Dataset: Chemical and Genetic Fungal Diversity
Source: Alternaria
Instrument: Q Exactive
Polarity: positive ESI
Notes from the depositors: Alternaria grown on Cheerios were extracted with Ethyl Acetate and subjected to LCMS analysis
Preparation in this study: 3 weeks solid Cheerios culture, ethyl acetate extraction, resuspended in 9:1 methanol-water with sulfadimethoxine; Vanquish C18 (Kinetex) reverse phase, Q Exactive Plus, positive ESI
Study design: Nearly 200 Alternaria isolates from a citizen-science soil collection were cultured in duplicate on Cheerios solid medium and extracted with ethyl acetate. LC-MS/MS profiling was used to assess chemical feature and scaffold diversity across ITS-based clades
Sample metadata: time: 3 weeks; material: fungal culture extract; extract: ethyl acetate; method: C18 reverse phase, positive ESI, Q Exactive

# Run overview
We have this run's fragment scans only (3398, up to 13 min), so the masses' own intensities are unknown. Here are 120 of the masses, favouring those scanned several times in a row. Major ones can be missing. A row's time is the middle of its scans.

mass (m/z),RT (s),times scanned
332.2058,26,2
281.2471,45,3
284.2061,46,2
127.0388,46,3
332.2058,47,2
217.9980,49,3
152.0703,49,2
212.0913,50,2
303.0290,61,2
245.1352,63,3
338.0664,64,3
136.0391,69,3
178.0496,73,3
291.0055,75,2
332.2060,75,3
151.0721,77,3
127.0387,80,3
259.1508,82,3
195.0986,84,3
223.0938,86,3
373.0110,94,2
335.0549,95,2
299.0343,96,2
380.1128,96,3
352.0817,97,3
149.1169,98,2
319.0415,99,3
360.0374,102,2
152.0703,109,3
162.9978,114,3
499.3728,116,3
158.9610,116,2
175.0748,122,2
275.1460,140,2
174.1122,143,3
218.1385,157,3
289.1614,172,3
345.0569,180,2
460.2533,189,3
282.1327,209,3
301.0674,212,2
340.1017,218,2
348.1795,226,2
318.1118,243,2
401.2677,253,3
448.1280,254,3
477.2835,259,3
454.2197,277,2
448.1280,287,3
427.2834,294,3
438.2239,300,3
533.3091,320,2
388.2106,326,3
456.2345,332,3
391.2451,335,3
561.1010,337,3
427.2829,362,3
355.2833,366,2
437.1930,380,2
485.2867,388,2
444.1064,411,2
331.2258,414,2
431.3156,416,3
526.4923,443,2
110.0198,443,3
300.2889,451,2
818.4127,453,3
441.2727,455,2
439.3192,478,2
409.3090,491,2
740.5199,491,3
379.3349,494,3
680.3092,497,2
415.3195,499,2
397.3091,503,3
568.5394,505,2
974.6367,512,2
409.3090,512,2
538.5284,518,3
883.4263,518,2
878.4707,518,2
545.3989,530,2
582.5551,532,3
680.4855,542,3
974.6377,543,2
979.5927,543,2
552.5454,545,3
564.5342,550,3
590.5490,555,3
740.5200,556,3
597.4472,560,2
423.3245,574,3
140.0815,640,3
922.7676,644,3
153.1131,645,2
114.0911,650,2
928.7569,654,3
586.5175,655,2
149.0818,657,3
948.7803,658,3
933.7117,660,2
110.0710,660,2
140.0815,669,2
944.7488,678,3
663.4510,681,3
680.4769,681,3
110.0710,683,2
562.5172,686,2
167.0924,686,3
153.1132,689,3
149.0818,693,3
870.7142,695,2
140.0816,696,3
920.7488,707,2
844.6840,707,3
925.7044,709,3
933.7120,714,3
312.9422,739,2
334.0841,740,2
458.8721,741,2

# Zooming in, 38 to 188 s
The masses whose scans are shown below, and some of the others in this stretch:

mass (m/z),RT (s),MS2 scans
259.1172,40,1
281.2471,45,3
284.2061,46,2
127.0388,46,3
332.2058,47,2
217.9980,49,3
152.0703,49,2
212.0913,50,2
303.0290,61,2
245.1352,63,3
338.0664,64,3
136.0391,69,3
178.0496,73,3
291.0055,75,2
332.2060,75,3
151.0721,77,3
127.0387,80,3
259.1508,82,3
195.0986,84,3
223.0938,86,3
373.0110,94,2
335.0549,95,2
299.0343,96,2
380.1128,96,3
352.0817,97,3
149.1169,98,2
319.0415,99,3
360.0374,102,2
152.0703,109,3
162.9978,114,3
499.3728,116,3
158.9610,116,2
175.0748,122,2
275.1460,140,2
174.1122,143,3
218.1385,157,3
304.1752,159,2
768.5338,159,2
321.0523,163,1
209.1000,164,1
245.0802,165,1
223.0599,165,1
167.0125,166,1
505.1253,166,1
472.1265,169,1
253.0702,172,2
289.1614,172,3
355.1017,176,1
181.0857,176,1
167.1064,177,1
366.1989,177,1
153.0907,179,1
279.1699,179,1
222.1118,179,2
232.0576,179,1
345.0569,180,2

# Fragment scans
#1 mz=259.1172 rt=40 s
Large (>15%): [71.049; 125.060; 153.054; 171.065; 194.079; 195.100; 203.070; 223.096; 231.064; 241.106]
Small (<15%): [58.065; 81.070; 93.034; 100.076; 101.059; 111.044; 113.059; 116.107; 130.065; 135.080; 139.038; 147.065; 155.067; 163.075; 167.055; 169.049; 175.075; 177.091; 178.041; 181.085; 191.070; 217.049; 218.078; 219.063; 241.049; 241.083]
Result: Tentative composition C12H19O6+.
Peak assignments: 241.106 = C12H17O5+ (loss of H2O); 223.096 = C12H15O4+ (loss of 2 H2O); 195.100 = C11H15O3+ (loss of CH2O2 + H2O); 191.070 = C11H11O3+; 181.085 = C10H13O3+ (loss of C2H6O3); 177.091 = C11H13O2+; 175.075 = C11H11O2+; 171.065 = C8H11O4+ (loss of C4H8O2); 169.049 = C8H9O4+ (loss of C4H10O2); 167.055 = C5H11O6+ (loss of C7H8); 163.075 = C10H11O2+; 153.054 = C8H9O3+; 147.065 = C6H11O4+; 139.038 = C7H7O3+; 135.080 = C9H11O+; 125.060 = C7H9O2+; 113.059 = C6H9O2+; 111.044 = C6H7O2+; 101.059 = C5H9O2+; 93.034 = C6H5O+; 81.070 = C6H9+; 71.049 = C4H7O+

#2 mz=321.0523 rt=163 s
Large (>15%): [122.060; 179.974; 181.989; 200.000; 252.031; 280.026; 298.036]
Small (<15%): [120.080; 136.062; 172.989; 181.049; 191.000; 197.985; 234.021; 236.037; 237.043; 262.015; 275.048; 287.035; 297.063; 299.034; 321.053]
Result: Probably not a sample metabolite as such: iron adduct ion, FeC13H17N2O4+.

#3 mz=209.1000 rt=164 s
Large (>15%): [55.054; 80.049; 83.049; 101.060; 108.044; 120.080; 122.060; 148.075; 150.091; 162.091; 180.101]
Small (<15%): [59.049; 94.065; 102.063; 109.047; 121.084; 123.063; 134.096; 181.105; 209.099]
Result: The ion is C11H14NO3+. The selected precursor is its M+1 isotope peak.

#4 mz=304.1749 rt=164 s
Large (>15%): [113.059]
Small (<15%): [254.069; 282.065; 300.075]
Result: Tentatively C=C(C)C(=O)OCCOCCOCCOC(=O)C(=C)C (C14H22O6, [M+NH4]+). Class: Carboxylic acids and derivatives.
Structure candidates for C14H22O6 [M+NH4]+, most likely first: C=C(C)C(=O)OCCOCCOCCOC(=O)C(=C)C 0.64; other 0.36
Peak assignments: 113.059 = C6H9O2+

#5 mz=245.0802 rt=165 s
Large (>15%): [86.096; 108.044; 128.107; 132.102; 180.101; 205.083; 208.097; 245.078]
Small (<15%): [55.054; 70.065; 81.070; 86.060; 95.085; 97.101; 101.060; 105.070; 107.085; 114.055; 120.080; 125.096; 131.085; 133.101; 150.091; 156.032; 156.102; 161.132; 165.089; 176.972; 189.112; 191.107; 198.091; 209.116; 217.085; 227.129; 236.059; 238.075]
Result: Neutral losses: CO to 217.085. Low-mass fragments fit 156.102 C8H14NO2+, 133.101 C10H13+, 131.085 C10H11+, 128.107 C7H14NO+, 125.096 C8H13O+, 114.055 C5H8NO2+, 108.044 C6H6NO+, 107.085 C8H11+, 105.070 C8H9+, 101.060 C5H9O2+, 95.085 C7H11+, 86.096 C5H12N+, 86.060 C4H8NO+, 81.070 C6H9+, 70.065 C4H8N+, 55.054 C4H7+.

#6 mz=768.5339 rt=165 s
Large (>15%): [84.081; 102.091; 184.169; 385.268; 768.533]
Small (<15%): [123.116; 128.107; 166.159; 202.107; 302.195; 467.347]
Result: Low-mass fragments fit 166.159 C11H20N+, 128.107 C7H14NO+, 123.116 C9H15+, 102.091 C5H12NO+, 84.081 C5H10N+.

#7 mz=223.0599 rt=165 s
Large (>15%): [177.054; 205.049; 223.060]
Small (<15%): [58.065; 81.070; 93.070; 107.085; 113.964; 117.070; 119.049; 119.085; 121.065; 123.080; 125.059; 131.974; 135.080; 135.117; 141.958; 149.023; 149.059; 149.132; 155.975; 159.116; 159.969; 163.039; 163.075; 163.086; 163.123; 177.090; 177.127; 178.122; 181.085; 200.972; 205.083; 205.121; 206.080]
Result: Likely formula C11H10O5 ([M+H]+, ion C11H11O5+).

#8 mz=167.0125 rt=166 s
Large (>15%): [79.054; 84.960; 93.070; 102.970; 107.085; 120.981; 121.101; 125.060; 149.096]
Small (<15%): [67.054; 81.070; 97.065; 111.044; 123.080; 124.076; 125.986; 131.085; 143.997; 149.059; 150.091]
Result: Probably not a sample metabolite as such: calcium adduct ion, CaC5H7N2O2+. This scan alone may not settle the call.

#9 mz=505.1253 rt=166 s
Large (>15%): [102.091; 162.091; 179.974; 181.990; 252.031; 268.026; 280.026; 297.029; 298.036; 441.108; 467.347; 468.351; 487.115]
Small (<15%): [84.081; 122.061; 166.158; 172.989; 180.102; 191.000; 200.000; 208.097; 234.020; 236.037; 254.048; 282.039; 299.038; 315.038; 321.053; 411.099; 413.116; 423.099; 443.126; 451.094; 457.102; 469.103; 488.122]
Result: Probably not a sample metabolite as such: iron adduct ion, FeC16H35NO11S+.

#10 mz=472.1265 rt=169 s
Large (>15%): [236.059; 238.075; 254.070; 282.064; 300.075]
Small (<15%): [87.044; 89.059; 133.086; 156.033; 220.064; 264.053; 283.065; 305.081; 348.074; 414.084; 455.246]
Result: Low-mass fragments fit 133.086 C6H13O3+, 89.059 C4H9O2+.

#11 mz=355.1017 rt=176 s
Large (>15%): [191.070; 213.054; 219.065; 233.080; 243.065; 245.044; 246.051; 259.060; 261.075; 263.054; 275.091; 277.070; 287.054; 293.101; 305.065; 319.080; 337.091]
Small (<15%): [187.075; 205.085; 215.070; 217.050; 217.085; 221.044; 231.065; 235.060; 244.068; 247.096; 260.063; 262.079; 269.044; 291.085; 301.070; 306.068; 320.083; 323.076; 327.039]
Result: The ion is C16H19O9+.
Peak assignments: 337.091 = C16H17O8+ (loss of H2O); 323.076 = C15H15O8+ (loss of CH4O); 319.080 = C16H15O7+ (loss of 2 H2O); 305.065 = C15H13O7+; 301.070 = C16H13O6+ (loss of 3 H2O); 293.101 = C15H17O6+ (loss of CH2O3); 291.085 = C15H15O6+ (loss of CH2O2 + H2O); 287.054 = C15H11O6+; 277.070 = C14H13O6+ (loss of C2H6O3); 275.091 = C15H15O5+ (loss of CH4O4); 269.044 = C15H9O5+; 263.054 = C13H11O6+ (loss of C3H8O3); 261.075 = C14H13O5+ (loss of C2H6O4); 259.060 = C14H11O5+; 247.096 = C14H15O4+; 246.051 = C13H10O5+•; 245.044 = C13H9O5+; 243.065 = C14H11O4+; 235.060 = C12H11O5+; 233.080 = C13H13O4+; 231.065 = C13H11O4+; 221.044 = C11H9O5+; 219.065 = C12H11O4+; 217.085 = C13H13O3+; 217.050 = C12H9O4+; 215.070 = C13H11O3+; 213.054 = C13H9O3+; 205.085 = C12H13O3+; 191.070 = C11H11O3+; 187.075 = C12H11O2+

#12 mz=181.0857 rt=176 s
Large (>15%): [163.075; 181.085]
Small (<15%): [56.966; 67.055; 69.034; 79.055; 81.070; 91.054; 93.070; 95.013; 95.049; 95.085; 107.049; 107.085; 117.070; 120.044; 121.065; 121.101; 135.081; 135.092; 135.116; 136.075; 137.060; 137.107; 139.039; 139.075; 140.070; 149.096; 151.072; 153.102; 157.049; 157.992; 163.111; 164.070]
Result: The ion is C10H13O3+.
Peak assignments: 181.085 = C10H13O3+ (precursor); 163.075 = C10H11O2+ (loss of H2O); 139.075 = C8H11O2+ (loss of C2H2O); 139.039 = C7H7O3+ (loss of C3H6); 137.060 = C8H9O2+ (loss of C2H4O); 135.081 = C9H11O+ (loss of CH2O2); 121.065 = C8H9O+ (loss of C2H4O2); 117.070 = C9H9+ (loss of CH2O2 + H2O); 107.085 = C8H11+ (loss of C2H2O3); 107.049 = C7H7O+ (loss of C3H6O2); 95.085 = C7H11+ (loss of C3H2O3); 95.049 = C6H7O+ (loss of C4H6O2); 95.013 = C5H3O2+ (loss of C5H10O); 93.070 = C7H9+ (loss of C3H4O3); 91.054 = C7H7+ (loss of C3H6O3); 81.070 = C6H9+; 79.055 = C6H7+; 69.034 = C4H5O+; 67.055 = C5H7+

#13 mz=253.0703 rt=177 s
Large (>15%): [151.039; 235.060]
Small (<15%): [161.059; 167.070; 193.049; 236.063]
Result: Likely formula C12H12O6 ([M+H]+, ion C12H13O6+).
Structure candidates for C12H12O6 [M+H]+, most likely first: Cc1cc(O)cc2c1C(=O)CC(O)(CC(=O)O)O2 (in silico) 0.10; 5-(2,4-dihydroxy-6-methylphenyl)-3,5-dioxopentanoic acid, Cc1cc(O)cc(O)c1C(=O)CC(=O)CC(=O)O 0.06; CC1(O)CC(=O)c2c(CC(=O)O)cc(O)cc2O1 (in silico) 0.06; other 0.78
Peak assignments: 235.060 = C12H11O5+ (loss of H2O); 193.049 = C10H9O4+ (loss of C2H4O2); 167.070 = C9H11O3+ (loss of C3H2O3); 161.059 = C10H9O2+ (loss of C2H4O4); 151.039 = C8H7O3+

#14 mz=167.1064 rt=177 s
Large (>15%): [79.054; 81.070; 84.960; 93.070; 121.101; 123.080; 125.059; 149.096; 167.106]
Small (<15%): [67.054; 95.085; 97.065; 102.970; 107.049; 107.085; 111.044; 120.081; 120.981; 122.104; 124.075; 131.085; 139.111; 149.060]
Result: Precursor ion composition C10H15O2+; no structure assigned.
Peak assignments: 167.106 = C10H15O2+ (precursor); 149.096 = C10H13O+ (loss of H2O); 139.111 = C9H15O+ (loss of CO); 131.085 = C10H11+ (loss of 2 H2O); 125.059 = C7H9O2+ (loss of C3H6); 123.080 = C8H11O+ (loss of C2H4O); 111.044 = C6H7O2+ (loss of C4H8); 107.085 = C8H11+ (loss of C2H4O2); 107.049 = C7H7O+ (loss of C3H8O); 97.065 = C6H9O+ (loss of C4H6O); 95.085 = C7H11+ (loss of C3H4O2); 93.070 = C7H9+ (loss of C3H6O2); 81.070 = C6H9+ (loss of C4H6O2); 79.054 = C6H7+ (loss of C4H8O2); 67.054 = C5H7+

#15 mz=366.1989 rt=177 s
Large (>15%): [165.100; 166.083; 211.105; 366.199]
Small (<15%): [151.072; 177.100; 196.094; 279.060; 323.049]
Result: Likely formula C16H29N3O5 ([M+Na]+, ion C16H29N3NaO5+). Class: Carboxylic acids and derivatives.
Structure candidates for C16H29N3O5 [M+Na]+, most likely first: CC(=O)NCCCCC(NC(=O)C(CC(C)C)NC(C)=O)C(=O)O (in silico) 0.11; CCC(C)C(NC(C)=O)C(=O)NC(CCCCNC(C)=O)C(=O)O (in silico) 0.05; other 0.84
Peak assignments: 366.199 = C16H29N3NaO5+ (precursor); 211.105 = C8H16N2NaO3+; 196.094 = C8H15NNaO3+; 177.100 = C8H14N2NaO+; 166.083 = C7H13NNaO2+; 165.100 = C7H14N2NaO+; 151.072 = C7H12NaO2+

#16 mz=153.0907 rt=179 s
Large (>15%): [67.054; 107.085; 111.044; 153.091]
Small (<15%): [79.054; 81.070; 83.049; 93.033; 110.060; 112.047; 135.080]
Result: The ion is C9H13O2+.
Peak assignments: 153.091 = C9H13O2+ (precursor); 135.080 = C9H11O+ (loss of H2O); 111.044 = C6H7O2+ (loss of C3H6); 107.085 = C8H11+ (loss of CH2O2); 93.033 = C6H5O+ (loss of C3H8O); 83.049 = C5H7O+ (loss of C4H6O); 81.070 = C6H9+ (loss of C3H4O2); 79.054 = C6H7+ (loss of C3H6O2); 67.054 = C5H7+ (loss of C4H6O2)

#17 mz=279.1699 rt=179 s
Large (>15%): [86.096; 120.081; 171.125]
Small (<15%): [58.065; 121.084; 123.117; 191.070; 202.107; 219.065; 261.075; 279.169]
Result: Likely formula C15H22N2O3 ([M+H]+, ion C15H23N2O3+). Class: Carboxylic acids and derivatives.
Peak assignments: 279.169 = C15H23N2O3+ (precursor); 191.070 = C11H11O3+ (loss of C4H12N2); 123.117 = C9H15+; 120.081 = C8H10N+; 86.096 = C5H12N+; 58.065 = C3H8N+

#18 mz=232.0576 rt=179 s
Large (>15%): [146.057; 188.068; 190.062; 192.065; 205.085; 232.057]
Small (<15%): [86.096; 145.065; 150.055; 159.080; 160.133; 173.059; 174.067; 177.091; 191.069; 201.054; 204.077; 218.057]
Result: The ion is C10H11NNaO4+. This ion alone may not settle the call.

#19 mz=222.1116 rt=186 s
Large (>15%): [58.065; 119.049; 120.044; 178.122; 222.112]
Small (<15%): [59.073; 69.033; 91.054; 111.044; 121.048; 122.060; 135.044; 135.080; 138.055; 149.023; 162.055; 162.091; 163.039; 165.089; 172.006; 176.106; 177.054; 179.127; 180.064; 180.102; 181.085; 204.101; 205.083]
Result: Likely formula C12H15NO3 ([M+H]+, ion C12H16NO3+).
Peak assignments: 222.112 = C12H16NO3+ (precursor); 204.101 = C12H14NO2+ (loss of H2O); 181.085 = C10H13O3+ (loss of C2H3N); 180.102 = C10H14NO2+ (loss of C2H2O); 180.064 = C9H10NO3+ (loss of C3H6); 178.122 = C11H16NO+ (loss of CO2); 177.054 = C10H9O3+ (loss of C2H7N); 176.106 = C11H14NO+ (loss of CH2O2); 163.039 = C9H7O3+ (loss of C3H9N); 162.091 = C10H12NO+ (loss of C2H4O2); 162.055 = C9H8NO2+ (loss of C3H8O); 149.023 = C8H5O3+ (loss of C4H11N); 138.055 = C7H8NO2+ (loss of C5H8O); 135.080 = C9H11O+ (loss of C3H5NO2); 135.044 = C8H7O2+ (loss of C4H9NO); 122.060 = C7H8NO+; 120.044 = C7H6NO+; 119.049 = C8H7O+; 111.044 = C6H7O2+; 91.054 = C7H7+; 69.033 = C4H5O+; 58.065 = C3H8N+

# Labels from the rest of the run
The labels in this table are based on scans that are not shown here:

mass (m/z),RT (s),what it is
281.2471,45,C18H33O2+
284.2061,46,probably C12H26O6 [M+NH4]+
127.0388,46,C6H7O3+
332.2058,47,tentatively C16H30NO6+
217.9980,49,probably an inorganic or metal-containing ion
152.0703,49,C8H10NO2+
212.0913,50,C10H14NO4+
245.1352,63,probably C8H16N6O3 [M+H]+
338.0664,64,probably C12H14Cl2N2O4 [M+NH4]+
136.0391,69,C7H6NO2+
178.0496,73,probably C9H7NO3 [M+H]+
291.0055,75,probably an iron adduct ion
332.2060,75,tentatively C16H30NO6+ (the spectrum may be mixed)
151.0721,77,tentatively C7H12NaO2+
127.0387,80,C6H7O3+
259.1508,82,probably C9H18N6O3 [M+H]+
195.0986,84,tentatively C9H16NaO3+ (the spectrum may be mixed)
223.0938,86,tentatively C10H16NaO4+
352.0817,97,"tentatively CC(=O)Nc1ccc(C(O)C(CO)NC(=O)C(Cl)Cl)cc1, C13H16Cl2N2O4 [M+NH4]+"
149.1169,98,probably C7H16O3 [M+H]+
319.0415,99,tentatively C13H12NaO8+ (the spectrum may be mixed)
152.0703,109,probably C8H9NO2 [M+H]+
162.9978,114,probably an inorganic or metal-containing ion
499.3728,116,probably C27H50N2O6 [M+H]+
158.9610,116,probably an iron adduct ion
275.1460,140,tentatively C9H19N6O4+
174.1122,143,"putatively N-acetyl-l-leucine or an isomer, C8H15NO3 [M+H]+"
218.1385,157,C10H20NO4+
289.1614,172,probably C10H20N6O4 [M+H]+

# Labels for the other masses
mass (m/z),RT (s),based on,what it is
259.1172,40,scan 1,tentatively C12H19O6+
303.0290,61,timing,probably [M+H-H2O]+ of the molecule that gives 338.0664 (C12H14Cl2N2O4)
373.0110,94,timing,probably [M+K]+ of the molecule that gives 352.0817 (tentatively CC(=O)Nc1ccc(C(O)C(CO)NC(=O)C(Cl)Cl)cc1)
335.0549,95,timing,probably [M+H]+ of the molecule that gives 352.0817 (tentatively CC(=O)Nc1ccc(C(O)C(CO)NC(=O)C(Cl)Cl)cc1)
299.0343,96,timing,probably [M+H-2H2O]+ of the molecule that gives 352.0817 (tentatively CC(=O)Nc1ccc(C(O)C(CO)NC(=O)C(Cl)Cl)cc1)
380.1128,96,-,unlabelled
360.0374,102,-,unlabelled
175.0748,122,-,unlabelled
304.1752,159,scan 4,"tentatively C=C(C)C(=O)OCCOCCOCCOC(=O)C(=C)C, C14H22O6 [M+NH4]+, usually a lab contaminant"
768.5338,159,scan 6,unlabelled
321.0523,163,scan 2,probably an iron adduct ion
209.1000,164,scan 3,perhaps an isotope peak of C11H14NO3+
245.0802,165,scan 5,unlabelled
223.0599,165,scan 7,probably C11H10O5 [M+H]+
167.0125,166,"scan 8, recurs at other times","probably a calcium adduct ion (perhaps background, or a peak's tail)"
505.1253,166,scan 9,probably an iron adduct ion
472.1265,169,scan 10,unlabelled
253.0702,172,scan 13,probably C12H12O6 [M+H]+
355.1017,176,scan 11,C16H19O9+
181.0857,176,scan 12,C10H13O3+
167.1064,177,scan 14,C10H15O2+
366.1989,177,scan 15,probably C16H29N3O5 [M+Na]+
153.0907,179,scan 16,C9H13O2+
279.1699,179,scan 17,probably C15H22N2O3 [M+H]+
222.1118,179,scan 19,probably C12H15NO3 [M+H]+
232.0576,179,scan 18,probably C10H11NNaO4+
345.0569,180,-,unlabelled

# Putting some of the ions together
- At 64 s, 2 masses probably come from one molecule, C12H14Cl2N2O4: 338.0664 [M+NH4]+ and 303.0290 [M+H-H2O]+.
- At 97 s, 4 masses probably come from one molecule, tentatively CC(=O)Nc1ccc(C(O)C(CO)NC(=O)C(Cl)Cl)cc1 (C13H16Cl2N2O4): 352.0817 [M+NH4]+, 335.0549 [M+H]+, 373.0110 [M+K]+ and 299.0343 [M+H-2H2O]+.